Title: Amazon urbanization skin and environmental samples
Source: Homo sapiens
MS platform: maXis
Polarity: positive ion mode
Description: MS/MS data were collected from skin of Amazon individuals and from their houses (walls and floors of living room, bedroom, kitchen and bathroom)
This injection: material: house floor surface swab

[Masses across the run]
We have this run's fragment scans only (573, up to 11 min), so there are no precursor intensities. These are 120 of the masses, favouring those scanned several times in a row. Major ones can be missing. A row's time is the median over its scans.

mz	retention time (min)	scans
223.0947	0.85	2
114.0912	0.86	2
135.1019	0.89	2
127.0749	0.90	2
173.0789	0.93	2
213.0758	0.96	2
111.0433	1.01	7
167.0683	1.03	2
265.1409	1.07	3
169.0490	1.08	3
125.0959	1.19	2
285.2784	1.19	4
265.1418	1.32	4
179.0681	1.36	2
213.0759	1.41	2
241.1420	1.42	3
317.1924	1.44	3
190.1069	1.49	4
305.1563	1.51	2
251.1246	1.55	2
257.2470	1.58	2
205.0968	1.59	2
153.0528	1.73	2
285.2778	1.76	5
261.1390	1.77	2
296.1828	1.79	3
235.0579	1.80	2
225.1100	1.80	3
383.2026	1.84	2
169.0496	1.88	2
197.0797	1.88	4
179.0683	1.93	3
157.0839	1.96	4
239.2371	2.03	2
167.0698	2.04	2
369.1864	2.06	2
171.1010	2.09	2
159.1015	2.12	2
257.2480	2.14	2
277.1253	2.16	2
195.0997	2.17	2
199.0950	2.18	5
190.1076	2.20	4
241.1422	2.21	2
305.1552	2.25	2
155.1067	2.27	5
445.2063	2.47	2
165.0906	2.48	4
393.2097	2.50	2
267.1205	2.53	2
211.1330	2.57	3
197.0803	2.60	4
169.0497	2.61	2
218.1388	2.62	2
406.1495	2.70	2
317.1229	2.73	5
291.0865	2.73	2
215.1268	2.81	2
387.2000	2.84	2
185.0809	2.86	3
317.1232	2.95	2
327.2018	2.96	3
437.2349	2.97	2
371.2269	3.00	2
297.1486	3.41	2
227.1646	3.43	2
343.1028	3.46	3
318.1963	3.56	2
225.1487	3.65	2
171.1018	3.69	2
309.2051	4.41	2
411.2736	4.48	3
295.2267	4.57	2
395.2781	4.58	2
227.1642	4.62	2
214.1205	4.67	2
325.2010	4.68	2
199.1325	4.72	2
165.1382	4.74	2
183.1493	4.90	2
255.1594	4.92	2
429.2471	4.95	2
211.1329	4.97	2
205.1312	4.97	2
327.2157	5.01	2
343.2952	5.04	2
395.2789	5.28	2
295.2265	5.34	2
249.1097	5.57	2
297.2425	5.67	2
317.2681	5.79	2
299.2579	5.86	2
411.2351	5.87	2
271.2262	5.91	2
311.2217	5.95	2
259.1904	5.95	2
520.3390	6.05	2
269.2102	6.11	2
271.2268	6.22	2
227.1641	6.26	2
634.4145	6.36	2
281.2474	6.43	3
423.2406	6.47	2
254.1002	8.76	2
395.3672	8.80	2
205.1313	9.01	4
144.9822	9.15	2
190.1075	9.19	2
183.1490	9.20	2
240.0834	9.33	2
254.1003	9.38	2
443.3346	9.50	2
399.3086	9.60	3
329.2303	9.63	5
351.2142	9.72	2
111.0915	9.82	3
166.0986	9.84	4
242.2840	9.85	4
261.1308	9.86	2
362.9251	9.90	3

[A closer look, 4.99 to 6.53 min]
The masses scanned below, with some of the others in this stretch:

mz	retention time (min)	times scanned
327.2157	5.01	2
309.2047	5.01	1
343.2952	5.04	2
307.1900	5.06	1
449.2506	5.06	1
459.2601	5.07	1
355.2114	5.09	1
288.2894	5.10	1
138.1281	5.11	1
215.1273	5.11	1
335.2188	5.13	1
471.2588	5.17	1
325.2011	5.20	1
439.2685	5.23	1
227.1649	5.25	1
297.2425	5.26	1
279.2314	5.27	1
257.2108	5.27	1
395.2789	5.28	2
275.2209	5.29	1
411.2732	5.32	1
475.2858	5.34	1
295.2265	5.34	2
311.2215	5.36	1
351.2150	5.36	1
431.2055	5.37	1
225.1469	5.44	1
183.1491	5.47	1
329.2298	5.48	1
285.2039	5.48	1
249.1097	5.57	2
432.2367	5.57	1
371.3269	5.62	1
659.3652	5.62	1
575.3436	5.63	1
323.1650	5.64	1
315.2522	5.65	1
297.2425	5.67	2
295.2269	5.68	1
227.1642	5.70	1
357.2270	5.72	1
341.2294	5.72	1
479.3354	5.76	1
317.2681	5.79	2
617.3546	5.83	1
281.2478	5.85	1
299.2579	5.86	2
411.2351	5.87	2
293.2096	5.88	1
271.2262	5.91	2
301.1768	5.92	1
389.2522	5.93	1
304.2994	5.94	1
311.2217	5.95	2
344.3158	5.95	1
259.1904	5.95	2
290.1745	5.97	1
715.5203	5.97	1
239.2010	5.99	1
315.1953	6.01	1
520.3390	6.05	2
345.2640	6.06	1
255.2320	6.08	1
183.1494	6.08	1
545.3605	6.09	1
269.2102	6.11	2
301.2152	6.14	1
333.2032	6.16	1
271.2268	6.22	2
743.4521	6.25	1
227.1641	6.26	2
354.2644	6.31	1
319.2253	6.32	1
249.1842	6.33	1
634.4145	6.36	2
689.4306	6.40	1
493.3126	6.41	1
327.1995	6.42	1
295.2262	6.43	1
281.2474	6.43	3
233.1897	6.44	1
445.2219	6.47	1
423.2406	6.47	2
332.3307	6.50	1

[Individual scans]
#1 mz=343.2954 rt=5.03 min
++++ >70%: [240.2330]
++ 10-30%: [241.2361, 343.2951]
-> Ion formula C19H39N2O3+; adduct and structure open. Estimated probability 0.99.
Peaks: 240.2330 = C15H30NO+ (C4H9NO2 lost); 343.2951 = precursor

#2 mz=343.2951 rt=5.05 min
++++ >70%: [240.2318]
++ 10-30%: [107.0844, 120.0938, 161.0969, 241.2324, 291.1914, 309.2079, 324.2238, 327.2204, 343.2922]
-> Best ion formula, uncertain: C19H39N2O3+. Estimated probability 0.90.
Peaks: 107.0844 = C8H11+; 120.0938 = C9H12+•; 161.0969 = C11H13O+; 240.2318 = C15H30NO+ (C4H9NO2 lost); 343.2922 = precursor

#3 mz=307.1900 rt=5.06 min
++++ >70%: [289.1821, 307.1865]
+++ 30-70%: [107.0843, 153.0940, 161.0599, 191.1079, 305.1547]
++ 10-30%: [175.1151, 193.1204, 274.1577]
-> Unassigned.

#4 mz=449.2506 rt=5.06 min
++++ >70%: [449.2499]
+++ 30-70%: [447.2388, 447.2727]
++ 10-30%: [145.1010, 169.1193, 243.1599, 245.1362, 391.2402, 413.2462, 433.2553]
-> Small ions: 145.1010 C11H13+.

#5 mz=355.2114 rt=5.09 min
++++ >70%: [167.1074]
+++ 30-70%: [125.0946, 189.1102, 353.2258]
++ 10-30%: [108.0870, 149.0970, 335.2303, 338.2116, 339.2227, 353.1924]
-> Best ion formula, uncertain: C19H31O6+. The call may need more than this one scan.

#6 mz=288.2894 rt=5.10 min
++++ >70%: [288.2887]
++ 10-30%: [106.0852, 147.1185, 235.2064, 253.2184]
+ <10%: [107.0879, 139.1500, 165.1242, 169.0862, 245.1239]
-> Best ion formula, uncertain: C17H38NO2+.

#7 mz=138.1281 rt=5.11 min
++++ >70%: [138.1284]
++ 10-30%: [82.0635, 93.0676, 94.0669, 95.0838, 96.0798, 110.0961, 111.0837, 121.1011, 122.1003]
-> Best ion formula, uncertain: C9H16N+. The call may need more than this one scan.

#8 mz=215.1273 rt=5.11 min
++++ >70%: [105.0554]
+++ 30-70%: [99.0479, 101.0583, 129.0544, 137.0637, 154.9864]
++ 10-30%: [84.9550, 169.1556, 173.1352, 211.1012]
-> Small ions: 105.0554 C4H9O3+.

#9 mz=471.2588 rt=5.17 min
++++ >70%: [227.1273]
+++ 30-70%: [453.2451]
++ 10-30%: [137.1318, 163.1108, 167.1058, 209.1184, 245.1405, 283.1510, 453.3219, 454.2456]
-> Best ion formula, uncertain: C24H39O9+. Estimated probability 0.59.
Peaks: 137.1318 = C10H17+; 163.1108 = C11H15O+; 167.1058 = C10H15O2+; 209.1184 = C12H17O3+; 227.1273 = C12H19O4+; 453.2451 = C24H37O8+ (H2O lost)

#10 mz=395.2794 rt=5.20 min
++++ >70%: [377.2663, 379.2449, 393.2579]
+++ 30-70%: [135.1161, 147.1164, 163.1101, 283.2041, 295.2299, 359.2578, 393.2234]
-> Best ion formula, uncertain: C23H39O5+.

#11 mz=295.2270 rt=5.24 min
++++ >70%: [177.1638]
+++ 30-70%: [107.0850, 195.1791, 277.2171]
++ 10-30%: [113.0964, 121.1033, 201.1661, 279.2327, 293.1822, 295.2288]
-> Ion formula C18H31O3+; adduct and structure open. Estimated probability 0.98.
Peaks: 107.0850 = C8H11+ (C10H20O3 lost); 113.0964 = C7H13O+ (C11H18O2 lost); 177.1638 = C13H21+ (C5H10O3 lost); 277.2171 = C18H29O2+ (H2O lost); 295.2288 = precursor

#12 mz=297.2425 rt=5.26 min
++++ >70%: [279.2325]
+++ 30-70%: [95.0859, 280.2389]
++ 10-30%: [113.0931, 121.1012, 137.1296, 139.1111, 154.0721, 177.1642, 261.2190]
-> Ion formula C18H33O3+; adduct and structure open. Estimated probability 1.00.
Peaks: 95.0859 = C7H11+; 121.1012 = C9H13+ (C9H20O3 lost); 139.1111 = C9H15O+ (C9H18O2 lost); 177.1642 = C13H21+ (C5H12O3 lost); 279.2325 = C18H31O2+ (H2O lost)

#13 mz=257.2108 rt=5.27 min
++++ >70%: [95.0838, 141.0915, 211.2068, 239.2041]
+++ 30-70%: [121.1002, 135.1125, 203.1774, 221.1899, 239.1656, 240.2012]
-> Ion formula C15H29O3+; adduct and structure open. Some main peaks are unassigned, so the spectrum may be mixed.

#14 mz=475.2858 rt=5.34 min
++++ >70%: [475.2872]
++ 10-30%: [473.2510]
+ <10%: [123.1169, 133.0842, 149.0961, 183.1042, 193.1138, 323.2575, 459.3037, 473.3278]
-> Small ions: 123.1169 C9H15+.

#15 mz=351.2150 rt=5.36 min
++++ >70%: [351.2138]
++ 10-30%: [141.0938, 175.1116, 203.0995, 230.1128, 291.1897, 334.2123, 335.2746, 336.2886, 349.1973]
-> Best ion formula, uncertain: C20H31O5+. The call may need more than this one scan. Some main peaks are unassigned, so the spectrum may be mixed.

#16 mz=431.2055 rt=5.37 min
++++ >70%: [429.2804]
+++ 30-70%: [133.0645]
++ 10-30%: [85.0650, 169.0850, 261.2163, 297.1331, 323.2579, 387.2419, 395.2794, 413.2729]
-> Unknown.

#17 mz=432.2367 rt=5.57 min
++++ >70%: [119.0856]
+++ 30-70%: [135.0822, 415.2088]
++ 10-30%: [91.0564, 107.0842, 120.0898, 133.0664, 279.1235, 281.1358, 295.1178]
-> Best ion formula, uncertain: C23H31N5NaO2+. Estimated probability 0.58.
Peaks: 119.0856 = C9H11+; 281.1358 = C14H18N4NaO+ (C9H13NO lost); 415.2088 = C23H28N4NaO2+ (NH3 lost)

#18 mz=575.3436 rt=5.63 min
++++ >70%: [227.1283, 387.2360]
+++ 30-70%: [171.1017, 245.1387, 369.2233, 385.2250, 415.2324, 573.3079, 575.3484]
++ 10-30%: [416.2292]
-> No confident match or formula.

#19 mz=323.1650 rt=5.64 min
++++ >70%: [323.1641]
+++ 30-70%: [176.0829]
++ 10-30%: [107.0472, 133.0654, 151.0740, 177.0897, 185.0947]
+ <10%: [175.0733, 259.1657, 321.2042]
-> Best ion formula, uncertain: C21H23O3+.

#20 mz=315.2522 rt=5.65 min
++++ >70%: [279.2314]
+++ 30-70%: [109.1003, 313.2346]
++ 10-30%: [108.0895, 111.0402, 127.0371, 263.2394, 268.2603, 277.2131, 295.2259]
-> Ion C18H35O4+, likely [M+H]+ of C18H34O4; structure open.

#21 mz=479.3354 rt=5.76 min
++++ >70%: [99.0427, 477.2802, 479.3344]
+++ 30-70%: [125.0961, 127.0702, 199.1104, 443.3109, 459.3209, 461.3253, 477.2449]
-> Best ion formula, uncertain: C28H47O6+. The call may need more than this one scan.

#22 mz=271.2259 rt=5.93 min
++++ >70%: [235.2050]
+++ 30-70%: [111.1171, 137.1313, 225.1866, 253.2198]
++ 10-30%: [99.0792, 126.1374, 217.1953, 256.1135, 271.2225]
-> Best ion formula, uncertain: C16H31O3+. Some main peaks are unassigned, so the spectrum may be mixed.

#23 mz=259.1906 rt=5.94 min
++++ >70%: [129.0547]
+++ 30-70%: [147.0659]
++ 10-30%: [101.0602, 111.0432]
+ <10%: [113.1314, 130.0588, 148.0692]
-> Ion C14H27O4+, likely [M+H]+ of C14H26O4; structure open. Estimated probability 0.95.
Peaks: 101.0602 = C5H9O2+ (C9H18O2 lost); 111.0432 = C6H7O2+; 113.1314 = C8H17+ (C6H10O4 lost); 129.0547 = C6H9O3+ (C8H18O lost); 147.0659 = C6H11O4+ (C8H16 lost)
Candidates for C14H26O4 [M+H]+, with the chance of each: Diisobutyl adipate, CC(C)COC(=O)CCCCC(=O)OCC(C)C (0.29); dibutyladipate, CCCCOC(=O)CCCCC(=O)OCCCC (0.07); Mono(2-ethylhexyl) adipate, CCCCC(CC)COC(=O)CCCCC(=O)O (0.05); not listed (0.59)

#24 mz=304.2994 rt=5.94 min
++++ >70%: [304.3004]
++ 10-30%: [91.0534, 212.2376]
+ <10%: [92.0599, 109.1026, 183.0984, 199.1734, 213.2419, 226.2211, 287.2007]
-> Ion formula C21H38N+; adduct and structure open. Estimated probability 1.00.
Peaks: 91.0534 = C7H7+; 212.2376 = C14H30N+ (C7H8 lost); 304.3004 = precursor

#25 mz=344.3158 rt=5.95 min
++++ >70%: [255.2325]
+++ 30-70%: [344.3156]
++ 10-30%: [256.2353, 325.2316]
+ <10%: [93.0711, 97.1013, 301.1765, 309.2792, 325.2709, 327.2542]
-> Ion formula C20H42NO3+; adduct and structure open. Estimated probability 0.90.
Peaks: 97.1013 = C7H13+; 255.2325 = C16H31O2+ (C4H11NO lost); 309.2792 = C20H37O2+ (H2O + NH3 lost); 344.3156 = precursor

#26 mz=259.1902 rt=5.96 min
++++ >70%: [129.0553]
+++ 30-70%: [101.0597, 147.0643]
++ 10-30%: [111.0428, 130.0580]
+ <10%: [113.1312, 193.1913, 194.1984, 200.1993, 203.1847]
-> Ion C14H27O4+, likely [M+H]+ of C14H26O4; structure open. Estimated probability 0.90. Class: Fatty Acyls.
Peaks: 101.0597 = C5H9O2+ (C9H18O2 lost); 129.0553 = C6H9O3+ (C8H18O lost); 147.0643 = C6H11O4+ (C8H16 lost)
Candidates for C14H26O4 [M+H]+, with the chance of each: Diisobutyl adipate, CC(C)COC(=O)CCCCC(=O)OCC(C)C (0.06); dibutyladipate, CCCCOC(=O)CCCCC(=O)OCCCC (0.05); Mono(2-ethylhexyl) adipate, CCCCC(CC)COC(=O)CCCCC(=O)O (0.05); not listed (0.84)

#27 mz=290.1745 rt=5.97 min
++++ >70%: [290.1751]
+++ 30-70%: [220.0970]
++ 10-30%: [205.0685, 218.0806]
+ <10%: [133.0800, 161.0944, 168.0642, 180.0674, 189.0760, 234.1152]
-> Tentative formulas, best first: C17H24NO3+ 0.16.

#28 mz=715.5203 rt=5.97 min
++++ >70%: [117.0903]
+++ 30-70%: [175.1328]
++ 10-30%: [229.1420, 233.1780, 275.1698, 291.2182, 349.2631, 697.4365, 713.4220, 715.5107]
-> Best ion formula, uncertain: C36H75O13+.

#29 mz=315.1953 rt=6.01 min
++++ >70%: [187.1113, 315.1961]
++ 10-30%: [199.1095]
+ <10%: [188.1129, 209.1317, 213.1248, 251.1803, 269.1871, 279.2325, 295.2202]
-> Tentative formulas, best first: C20H27O3+ 0.69. Assuming C20H27O3+: fragment formulas: 251.1803 C19H23+, 209.1317 C16H17+, 187.1113 C13H15O+.

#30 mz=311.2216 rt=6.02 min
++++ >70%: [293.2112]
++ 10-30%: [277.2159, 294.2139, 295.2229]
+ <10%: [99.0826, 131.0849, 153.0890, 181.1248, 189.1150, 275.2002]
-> Ion C18H31O4+, likely [M+H]+ of C18H30O4; structure open. Estimated probability 0.82.
Peaks: 131.0849 = C10H11+; 275.2002 = C18H27O2+ (2 H2O lost); 293.2112 = C18H29O3+ (H2O lost)
Candidates for C18H30O4 [M+H]+, with the chance of each: Plymuthipyranone B, CCCCCCCCCC1CC(=O)C(=C(O)CCC)C(=O)O1 (0.11); 3-(1-hydroxyoctylidene)-6-pentyloxane-2,4-dione, CCCCCCCC(O)=C1C(=O)CC(CCCCC)OC1=O (0.04); not listed (0.85)

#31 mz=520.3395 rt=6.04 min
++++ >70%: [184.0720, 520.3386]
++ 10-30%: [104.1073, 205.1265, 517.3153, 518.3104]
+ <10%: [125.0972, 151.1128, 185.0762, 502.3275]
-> LPC 18:2, C26H50NO7P, [M+H]+; lysophosphatidylcholine by its class-specific fragments. The chain is known only by its carbons and double bonds.
Peaks: 104.1073 = C5H14NO+; 125.0972 = C8H13O+; 151.1128 = C10H15O+; 184.0720 = C5H15NO4P+; 502.3275 = C26H49NO6P+ (H2O lost); 520.3386 = precursor

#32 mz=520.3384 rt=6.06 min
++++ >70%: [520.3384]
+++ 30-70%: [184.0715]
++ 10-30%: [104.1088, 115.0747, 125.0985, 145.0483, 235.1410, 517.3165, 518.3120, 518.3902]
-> Ion formula C26H51NO7P+; adduct and structure open. A better scan would help confirm this.

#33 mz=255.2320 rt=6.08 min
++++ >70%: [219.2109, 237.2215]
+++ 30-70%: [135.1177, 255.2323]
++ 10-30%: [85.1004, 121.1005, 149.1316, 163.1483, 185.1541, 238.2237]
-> Ion formula C16H31O2+; adduct and structure open. Estimated probability 1.00.
Peaks: 85.1004 = C6H13+ (C10H18O2 lost); 121.1005 = C9H13+; 135.1177 = C10H15+; 185.1541 = C11H21O2+ (C5H10 lost); 219.2109 = C16H27+ (2 H2O lost); 237.2215 = C16H29O+ (H2O lost); 255.2323 = precursor
Candidates for C16H30O2 [M+H]+, with the chance of each: 5-hexadecanolide, CCCCCCCCCCCC1CCCC(=O)O1 (0.12); 5-Dodecyldihydro-2(3H)-furanone, CCCCCCCCCCCCC1CCC(=O)O1 (0.04); not listed (0.84)

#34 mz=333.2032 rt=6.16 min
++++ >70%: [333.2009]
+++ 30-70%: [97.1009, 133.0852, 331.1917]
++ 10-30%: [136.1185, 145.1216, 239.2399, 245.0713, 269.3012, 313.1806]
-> Best ion formula, uncertain: C18H30NaO4+. Another ion of the same compound would help confirm this. Some main peaks are unassigned, so the spectrum may be mixed.

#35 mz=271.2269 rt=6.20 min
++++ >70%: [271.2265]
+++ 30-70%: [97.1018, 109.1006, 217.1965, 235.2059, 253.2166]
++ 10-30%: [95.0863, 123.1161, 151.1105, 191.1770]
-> Ion formula C16H31O3+; adduct and structure open. Estimated probability 0.99.
Peaks: 95.0863 = C7H11+ (C9H20O3 lost); 97.1018 = C7H13+ (C9H18O3 lost); 109.1006 = C8H13+ (C8H18O3 lost); 123.1161 = C9H15+ (C7H16O3 lost); 217.1965 = C16H25+ (3 H2O lost); 235.2059 = C16H27O+ (2 H2O lost); 253.2166 = C16H29O2+ (H2O lost); 271.2265 = precursor

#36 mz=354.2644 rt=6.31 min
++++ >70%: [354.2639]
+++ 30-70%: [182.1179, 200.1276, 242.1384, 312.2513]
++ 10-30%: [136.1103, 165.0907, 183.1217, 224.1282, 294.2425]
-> Ion formula C20H36NO4+; adduct and structure open. Estimated probability 1.00.
Peaks: 165.0907 = C10H13O2+ (C10H23NO2 lost); 182.1179 = C10H16NO2+ (C10H20O2 lost); 200.1276 = C10H18NO3+ (C10H18O lost); 224.1282 = C12H18NO3+ (C8H18O lost); 242.1384 = C12H20NO4+ (C8H16 lost); 294.2425 = C18H32NO2+ (C2H4O2 lost); 312.2513 = C18H34NO3+ (C2H2O lost); 354.2639 = precursor

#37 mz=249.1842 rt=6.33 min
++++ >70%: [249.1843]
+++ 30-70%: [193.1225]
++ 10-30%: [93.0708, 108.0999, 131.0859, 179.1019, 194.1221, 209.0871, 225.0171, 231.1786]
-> Best ion formula, uncertain: C16H25O2+. Some main peaks are unassigned, so the spectrum may be mixed.

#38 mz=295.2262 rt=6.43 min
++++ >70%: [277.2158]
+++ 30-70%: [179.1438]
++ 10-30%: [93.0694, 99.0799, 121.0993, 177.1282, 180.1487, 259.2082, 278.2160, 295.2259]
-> Likely the lipid FA 18:3;O (C18H30O3, [M+H]+). Estimated probability 0.79.
Peaks: 93.0694 = C7H9+; 99.0799 = C6H11O+ (C12H20O2 lost); 177.1282 = C12H17O+ (C6H14O2 lost); 179.1438 = C12H19O+ (C6H12O2 lost); 277.2158 = C18H29O2+ (H2O lost); 295.2259 = precursor

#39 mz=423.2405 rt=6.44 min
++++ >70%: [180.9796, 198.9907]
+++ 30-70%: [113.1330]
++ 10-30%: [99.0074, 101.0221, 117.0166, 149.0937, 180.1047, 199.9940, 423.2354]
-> Tentatively Docusate, CCCCC(CC)COC(=O)CC(C(=O)OCC(CC)CCCC)S(=O)(=O)O (C20H38O7S, [M+H]+). Estimated probability 0.56.
Peaks: 99.0074 = C4H3O3+; 113.1330 = C8H17+; 180.9796 = C4H5O6S+; 198.9907 = C4H7O7S+
Candidates for C20H38O7S [M+H]+, with the chance of each: Docusate, CCCCC(CC)COC(=O)CC(C(=O)OCC(CC)CCCC)S(=O)(=O)O (0.56); 1,4-dioctoxy-1,4-dioxobutane-2-sulfonic acid, CCCCCCCCOC(=O)CC(C(=O)OCCCCCCCC)S(=O)(=O)O (0.07); not listed (0.37)

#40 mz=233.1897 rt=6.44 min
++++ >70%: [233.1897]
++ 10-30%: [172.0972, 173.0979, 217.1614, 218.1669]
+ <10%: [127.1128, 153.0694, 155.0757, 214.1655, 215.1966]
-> Best ion formula, uncertain: C16H25O+. The call may need more than this one scan.

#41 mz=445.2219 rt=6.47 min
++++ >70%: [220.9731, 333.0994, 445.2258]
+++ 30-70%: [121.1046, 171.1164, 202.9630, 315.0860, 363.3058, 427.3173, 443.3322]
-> Elutes with scan 39, and the two masses fit one molecule, C20H38O7S, as [M+H]+ there and [M+Na]+ here. That would make the ion C20H38NaO7S+.
Peaks: 171.1164 = C13H15+; 202.9630 = C4H4NaO6S+; 220.9731 = C4H6NaO7S+; 315.0860 = C12H20NaO6S+ (C8H18O lost); 333.0994 = C12H22NaO7S+ (C8H16 lost); 445.2258 = precursor

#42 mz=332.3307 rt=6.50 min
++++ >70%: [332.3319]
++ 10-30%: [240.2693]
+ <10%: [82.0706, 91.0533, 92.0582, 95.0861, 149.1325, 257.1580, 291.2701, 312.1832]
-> Tentatively Benzyl-dimethyl-tetradecylammonium, CCCCCCCCCCCCCC[N+](C)(C)Cc1ccccc1 or a related isomer (C23H42N, [M]+). Estimated probability 0.62.
Peaks: 91.0533 = C7H7+; 95.0861 = C7H11+; 149.1325 = C11H17+ (C12H25N lost); 240.2693 = C16H34N+ (C7H8 lost); 332.3319 = precursor

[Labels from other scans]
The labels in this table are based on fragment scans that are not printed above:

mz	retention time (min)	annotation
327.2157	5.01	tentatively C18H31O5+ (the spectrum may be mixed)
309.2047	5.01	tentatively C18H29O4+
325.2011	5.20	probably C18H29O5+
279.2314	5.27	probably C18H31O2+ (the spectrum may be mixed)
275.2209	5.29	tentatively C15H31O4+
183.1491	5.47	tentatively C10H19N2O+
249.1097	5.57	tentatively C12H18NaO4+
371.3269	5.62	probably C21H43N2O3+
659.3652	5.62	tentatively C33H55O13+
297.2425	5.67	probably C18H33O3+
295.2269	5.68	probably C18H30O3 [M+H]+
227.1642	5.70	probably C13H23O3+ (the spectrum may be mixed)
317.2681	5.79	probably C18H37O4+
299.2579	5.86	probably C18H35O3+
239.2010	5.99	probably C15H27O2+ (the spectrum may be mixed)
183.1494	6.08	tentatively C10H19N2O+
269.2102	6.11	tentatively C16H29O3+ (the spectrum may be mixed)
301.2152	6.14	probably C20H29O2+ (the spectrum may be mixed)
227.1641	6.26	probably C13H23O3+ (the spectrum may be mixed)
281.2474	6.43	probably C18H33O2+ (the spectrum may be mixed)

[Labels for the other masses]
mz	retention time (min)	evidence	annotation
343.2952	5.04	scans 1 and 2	C19H39N2O3+
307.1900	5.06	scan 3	not assigned
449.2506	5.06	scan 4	not assigned
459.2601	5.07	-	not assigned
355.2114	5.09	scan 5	tentatively C19H31O6+
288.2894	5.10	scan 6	tentatively C17H38NO2+
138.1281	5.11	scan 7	tentatively C9H16N+
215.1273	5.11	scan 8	not assigned
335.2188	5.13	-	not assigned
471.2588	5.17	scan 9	tentatively C24H39O9+
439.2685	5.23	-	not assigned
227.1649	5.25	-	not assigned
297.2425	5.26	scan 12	C18H33O3+
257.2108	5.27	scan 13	probably C15H29O3+ (the spectrum may be mixed)
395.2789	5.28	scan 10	tentatively C23H39O5+
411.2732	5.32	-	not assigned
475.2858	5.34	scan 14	not assigned
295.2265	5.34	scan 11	C18H31O3+
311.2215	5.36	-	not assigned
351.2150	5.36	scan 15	tentatively C20H31O5+ (the spectrum may be mixed)
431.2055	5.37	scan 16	not assigned
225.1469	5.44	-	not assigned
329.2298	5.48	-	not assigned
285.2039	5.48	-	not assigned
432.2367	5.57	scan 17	tentatively C23H31N5NaO2+
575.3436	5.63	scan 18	not assigned
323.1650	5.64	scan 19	tentatively C21H23O3+
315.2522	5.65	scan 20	probably C18H34O4 [M+H]+
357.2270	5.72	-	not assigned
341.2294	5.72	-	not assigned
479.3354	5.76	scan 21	tentatively C28H47O6+
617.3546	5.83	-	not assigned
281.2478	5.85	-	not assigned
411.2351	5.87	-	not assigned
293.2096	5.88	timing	probably [M+H-H2O]+ of the molecule that gives 311.2217 (C18H30O4)
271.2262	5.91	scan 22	tentatively C16H31O3+ (the spectrum may be mixed)
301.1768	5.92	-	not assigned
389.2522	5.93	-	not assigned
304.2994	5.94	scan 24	C21H38N+
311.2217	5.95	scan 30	probably C18H30O4 [M+H]+
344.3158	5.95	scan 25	C20H42NO3+
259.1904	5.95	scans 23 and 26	probably C14H26O4 [M+H]+
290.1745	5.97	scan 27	not assigned
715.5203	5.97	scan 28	tentatively C36H75O13+
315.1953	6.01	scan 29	not assigned
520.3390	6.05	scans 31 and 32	LPC 18:2, C26H50NO7P [M+H]+
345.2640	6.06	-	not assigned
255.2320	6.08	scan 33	C16H31O2+
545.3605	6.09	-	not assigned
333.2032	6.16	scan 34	tentatively C18H30NaO4+ (the spectrum may be mixed)
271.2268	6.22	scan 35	C16H31O3+
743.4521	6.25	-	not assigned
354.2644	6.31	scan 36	C20H36NO4+
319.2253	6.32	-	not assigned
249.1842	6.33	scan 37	tentatively C16H25O2+ (the spectrum may be mixed)
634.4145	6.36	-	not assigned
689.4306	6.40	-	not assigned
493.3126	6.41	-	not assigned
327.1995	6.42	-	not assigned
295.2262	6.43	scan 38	likely FA 18:3;O, C18H30O3 [M+H]+
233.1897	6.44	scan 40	tentatively C16H25O+
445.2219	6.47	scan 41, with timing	probably [M+Na]+ of the molecule that gives 423.2406 (tentatively Docusate), usually a lab contaminant
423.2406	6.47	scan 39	tentatively Docusate, C20H38O7S [M+H]+, usually a lab contaminant
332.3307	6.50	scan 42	tentatively Benzyl-dimethyl-tetradecylammonium or an isomer, C23H42N [M]+, usually a lab contaminant

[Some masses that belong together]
- At 5.95 min, 2 masses probably come from one molecule, C18H30O4: 311.2217 [M+H]+ and 293.2096 [M+H-H2O]+.
- At 6.47 min, 2 masses probably come from one molecule, tentatively Docusate (C20H38O7S), usually a lab contaminant: 423.2406 [M+H]+ and 445.2219 [M+Na]+.